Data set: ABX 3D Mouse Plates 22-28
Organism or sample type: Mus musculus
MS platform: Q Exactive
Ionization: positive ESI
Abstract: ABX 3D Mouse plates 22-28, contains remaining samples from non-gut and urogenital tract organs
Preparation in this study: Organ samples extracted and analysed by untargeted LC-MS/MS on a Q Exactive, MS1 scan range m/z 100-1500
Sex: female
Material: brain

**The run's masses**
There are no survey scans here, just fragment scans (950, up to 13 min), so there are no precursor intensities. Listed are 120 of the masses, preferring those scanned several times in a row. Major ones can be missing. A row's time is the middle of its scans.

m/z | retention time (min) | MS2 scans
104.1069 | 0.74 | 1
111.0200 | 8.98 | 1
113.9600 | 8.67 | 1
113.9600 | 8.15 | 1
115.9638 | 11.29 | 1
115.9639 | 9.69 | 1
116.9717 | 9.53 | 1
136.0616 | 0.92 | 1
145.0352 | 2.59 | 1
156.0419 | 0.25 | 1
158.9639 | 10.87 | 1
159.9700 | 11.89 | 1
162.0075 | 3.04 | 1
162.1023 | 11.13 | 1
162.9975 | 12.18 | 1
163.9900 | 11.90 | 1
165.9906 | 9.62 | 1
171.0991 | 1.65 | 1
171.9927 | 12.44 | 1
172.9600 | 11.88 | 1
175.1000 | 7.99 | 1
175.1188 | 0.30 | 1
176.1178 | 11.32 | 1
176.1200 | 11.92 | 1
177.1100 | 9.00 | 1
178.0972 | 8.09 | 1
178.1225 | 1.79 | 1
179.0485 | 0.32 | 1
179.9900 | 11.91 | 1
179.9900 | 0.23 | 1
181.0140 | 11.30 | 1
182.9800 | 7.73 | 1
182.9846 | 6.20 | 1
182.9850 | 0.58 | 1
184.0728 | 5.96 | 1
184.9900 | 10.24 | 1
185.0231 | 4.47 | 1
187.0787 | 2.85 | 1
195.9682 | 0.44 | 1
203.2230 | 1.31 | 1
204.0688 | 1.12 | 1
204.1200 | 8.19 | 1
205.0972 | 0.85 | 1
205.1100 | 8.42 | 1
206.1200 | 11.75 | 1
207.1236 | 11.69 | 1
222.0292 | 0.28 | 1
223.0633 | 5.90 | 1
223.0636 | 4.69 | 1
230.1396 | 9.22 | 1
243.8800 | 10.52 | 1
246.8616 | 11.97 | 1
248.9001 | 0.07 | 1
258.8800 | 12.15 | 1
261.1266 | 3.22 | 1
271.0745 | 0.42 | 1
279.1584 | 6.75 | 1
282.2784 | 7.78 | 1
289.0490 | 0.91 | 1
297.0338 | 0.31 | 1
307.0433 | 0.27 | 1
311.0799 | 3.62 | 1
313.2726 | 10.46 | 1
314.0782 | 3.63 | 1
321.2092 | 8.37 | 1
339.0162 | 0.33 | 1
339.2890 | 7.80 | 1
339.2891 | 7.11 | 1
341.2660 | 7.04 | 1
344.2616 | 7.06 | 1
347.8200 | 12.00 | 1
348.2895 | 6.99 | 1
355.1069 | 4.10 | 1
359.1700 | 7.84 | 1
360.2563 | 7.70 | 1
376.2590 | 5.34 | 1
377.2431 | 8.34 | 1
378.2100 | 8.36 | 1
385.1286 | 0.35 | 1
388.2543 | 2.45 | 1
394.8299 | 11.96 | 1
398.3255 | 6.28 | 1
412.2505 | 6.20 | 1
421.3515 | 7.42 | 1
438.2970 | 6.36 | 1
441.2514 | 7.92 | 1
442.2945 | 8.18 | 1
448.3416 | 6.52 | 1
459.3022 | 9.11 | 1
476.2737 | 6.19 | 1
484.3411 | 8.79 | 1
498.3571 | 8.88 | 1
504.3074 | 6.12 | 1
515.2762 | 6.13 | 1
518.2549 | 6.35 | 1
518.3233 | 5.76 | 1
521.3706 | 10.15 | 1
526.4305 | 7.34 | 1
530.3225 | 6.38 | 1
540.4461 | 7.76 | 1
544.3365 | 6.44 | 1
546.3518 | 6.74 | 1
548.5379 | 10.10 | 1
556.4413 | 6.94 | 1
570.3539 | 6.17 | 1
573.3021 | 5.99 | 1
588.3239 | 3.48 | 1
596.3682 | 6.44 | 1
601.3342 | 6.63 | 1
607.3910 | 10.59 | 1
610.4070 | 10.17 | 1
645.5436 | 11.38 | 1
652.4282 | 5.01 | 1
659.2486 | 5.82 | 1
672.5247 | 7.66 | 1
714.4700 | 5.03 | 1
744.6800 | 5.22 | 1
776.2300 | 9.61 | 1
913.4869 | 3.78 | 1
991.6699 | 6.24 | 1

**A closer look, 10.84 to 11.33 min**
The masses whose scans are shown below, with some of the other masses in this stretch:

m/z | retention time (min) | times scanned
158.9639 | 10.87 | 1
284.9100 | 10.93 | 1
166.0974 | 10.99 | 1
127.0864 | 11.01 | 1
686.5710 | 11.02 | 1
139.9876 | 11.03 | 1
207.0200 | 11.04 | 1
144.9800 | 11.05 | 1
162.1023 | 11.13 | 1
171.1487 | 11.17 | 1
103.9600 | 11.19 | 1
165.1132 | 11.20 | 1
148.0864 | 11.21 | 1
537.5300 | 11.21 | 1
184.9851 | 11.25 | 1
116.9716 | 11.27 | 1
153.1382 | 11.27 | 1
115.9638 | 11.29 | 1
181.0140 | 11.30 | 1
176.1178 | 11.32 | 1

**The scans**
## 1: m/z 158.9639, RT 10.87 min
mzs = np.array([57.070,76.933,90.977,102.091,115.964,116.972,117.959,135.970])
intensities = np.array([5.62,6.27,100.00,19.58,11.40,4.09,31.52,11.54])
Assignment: Likely salt cluster ion. (p = 0.80)

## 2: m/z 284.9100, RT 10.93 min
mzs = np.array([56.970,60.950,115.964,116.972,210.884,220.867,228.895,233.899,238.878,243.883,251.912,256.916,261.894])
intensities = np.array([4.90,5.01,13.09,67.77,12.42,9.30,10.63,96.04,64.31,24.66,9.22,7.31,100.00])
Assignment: Likely inorganic or metal-containing ion. (p = 0.80)

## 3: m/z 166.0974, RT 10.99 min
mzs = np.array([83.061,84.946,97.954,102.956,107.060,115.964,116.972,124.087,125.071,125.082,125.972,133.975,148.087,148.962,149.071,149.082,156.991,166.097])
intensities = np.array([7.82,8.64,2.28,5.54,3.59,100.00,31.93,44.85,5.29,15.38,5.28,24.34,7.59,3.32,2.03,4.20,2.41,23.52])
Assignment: Tentative composition C8H12N3O+. A better scan would help confirm this. Much of the strong signal is not assigned to this ion.

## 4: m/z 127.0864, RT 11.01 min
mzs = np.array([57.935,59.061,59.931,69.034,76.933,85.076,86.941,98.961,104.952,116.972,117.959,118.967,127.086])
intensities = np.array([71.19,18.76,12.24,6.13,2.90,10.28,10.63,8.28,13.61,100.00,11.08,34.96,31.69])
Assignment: Ion C6H11N2O+, likely [M+H]+ of C6H10N2O; structure open. Much of the strong signal is not assigned to this ion.

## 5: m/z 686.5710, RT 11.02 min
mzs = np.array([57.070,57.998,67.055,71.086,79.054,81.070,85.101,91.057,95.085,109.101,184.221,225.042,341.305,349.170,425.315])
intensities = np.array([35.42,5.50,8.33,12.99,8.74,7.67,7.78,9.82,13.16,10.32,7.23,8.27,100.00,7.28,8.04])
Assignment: Tentative composition C43H76NO5+. (p = 0.70).
Peaks: 57.070 C4H9+; 67.055 C5H7+; 71.086 C5H11+; 79.054 C6H7+; 81.070 C6H9+; 85.101 C6H13+; 95.085 C7H11+; 109.101 C8H13+; 341.305 C21H41O3+

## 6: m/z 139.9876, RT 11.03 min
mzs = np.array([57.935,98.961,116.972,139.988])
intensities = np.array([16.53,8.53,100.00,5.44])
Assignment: Likely inorganic or metal-containing ion. (p = 0.80)

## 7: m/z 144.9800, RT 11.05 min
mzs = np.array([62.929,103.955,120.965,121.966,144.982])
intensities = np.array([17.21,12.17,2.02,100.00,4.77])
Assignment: Likely inorganic or metal-containing ion. A better scan would help confirm this. (p = 0.78)

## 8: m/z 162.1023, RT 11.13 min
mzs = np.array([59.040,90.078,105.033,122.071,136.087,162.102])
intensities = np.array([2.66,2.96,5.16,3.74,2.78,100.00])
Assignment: Ion formula C9H12N3+; adduct and structure open. A better scan would help confirm this. (p = 0.98).
Peaks: 105.033 C5H3N3+•; 122.071 C6H8N3+ (loss of C3H4); 136.087 C7H10N3+ (loss of C2H2); 162.102 C9H12N3+ (precursor)

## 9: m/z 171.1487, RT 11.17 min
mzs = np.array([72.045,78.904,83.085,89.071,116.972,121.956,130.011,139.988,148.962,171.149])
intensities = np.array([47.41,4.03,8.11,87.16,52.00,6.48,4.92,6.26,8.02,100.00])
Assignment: Tentatively 3-Cyclohexyl-1,1-dimethylurea, CN(C)C(=O)NC1CCCCC1 (C9H18N2O, [M+H]+). (p = 0.56).
Ranked candidates for C9H18N2O [M+H]+: 3-Cyclohexyl-1,1-dimethylurea, CN(C)C(=O)NC1CCCCC1: 56%; none of these: 44%
Peaks: 72.045 C3H6NO+ (loss of C6H13N); 83.085 C6H11+ (loss of C3H8N2O); 89.071 C3H9N2O+ (loss of C6H10); 171.149 C9H19N2O+ (precursor)

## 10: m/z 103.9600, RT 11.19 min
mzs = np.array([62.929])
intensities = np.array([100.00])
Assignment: Likely inorganic or metal-containing ion. (p = 0.80)

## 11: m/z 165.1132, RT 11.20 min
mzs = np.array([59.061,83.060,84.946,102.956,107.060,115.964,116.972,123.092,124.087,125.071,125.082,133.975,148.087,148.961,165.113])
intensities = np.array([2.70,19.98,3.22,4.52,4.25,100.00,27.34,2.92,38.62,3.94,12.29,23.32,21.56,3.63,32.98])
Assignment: Tentative composition C8H13N4+. A better scan would help confirm this. Much of the strong signal is not assigned to this ion.

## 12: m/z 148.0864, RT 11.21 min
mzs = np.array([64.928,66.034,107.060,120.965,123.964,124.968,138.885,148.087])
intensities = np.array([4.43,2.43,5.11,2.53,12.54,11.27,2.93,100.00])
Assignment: Tentative composition C8H10N3+.

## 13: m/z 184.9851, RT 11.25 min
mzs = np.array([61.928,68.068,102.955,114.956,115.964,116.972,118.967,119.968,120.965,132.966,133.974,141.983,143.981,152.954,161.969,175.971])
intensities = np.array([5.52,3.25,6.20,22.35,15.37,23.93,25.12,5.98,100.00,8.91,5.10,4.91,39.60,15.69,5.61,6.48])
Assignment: Likely inorganic or metal-containing ion. (p = 0.80)

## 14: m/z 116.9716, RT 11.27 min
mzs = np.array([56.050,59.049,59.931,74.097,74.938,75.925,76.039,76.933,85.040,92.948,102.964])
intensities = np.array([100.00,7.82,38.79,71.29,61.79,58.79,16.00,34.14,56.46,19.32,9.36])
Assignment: Likely inorganic or metal-containing ion. (p = 0.80)

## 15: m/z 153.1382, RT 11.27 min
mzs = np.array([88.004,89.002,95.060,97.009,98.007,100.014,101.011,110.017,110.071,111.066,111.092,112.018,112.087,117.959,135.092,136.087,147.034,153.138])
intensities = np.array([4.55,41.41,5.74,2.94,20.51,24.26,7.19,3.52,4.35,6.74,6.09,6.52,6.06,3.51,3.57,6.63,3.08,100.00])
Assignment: Ion formula C9H17N2+; adduct and structure open. A better scan would help confirm this.

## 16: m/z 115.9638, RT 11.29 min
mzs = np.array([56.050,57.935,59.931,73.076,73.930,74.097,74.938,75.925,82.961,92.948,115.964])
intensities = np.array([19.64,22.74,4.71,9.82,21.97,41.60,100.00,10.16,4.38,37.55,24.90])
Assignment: Likely inorganic or metal-containing ion. (p = 0.80)

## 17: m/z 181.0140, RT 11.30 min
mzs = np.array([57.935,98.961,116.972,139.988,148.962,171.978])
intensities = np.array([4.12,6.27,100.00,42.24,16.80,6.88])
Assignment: Likely inorganic or metal-containing ion. (p = 0.80)

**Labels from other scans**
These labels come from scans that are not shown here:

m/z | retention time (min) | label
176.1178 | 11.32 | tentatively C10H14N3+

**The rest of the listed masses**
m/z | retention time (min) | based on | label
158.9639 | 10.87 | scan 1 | probably a salt cluster ion
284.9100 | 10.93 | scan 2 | probably an inorganic or metal-containing ion
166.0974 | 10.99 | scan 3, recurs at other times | tentatively C8H12N3O+ (the spectrum may be mixed) (perhaps background, or a peak's tail)
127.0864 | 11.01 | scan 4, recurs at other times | probably C6H10N2O [M+H]+ (the spectrum may be mixed) (perhaps background, or a peak's tail)
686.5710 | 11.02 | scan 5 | tentatively C43H76NO5+
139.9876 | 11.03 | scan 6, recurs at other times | probably an inorganic or metal-containing ion (perhaps background, or a peak's tail)
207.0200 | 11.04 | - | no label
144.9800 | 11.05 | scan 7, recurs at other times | probably an inorganic or metal-containing ion (perhaps background, or a peak's tail)
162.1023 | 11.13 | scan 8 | probably C9H12N3+
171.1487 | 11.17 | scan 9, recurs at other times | tentatively 3-Cyclohexyl-1,1-dimethylurea, C9H18N2O [M+H]+ (perhaps background, or a peak's tail)
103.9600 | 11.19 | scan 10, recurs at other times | probably an inorganic or metal-containing ion (perhaps background, or a peak's tail)
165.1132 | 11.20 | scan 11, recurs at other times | tentatively C8H13N4+ (the spectrum may be mixed) (perhaps background, or a peak's tail)
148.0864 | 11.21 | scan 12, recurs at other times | tentatively C8H10N3+ (perhaps background, or a peak's tail)
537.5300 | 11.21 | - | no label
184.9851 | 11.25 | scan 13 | probably an inorganic or metal-containing ion
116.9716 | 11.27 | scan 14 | probably an inorganic or metal-containing ion
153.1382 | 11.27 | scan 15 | probably C9H17N2+
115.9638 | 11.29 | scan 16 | probably an inorganic or metal-containing ion
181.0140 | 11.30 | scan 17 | probably an inorganic or metal-containing ion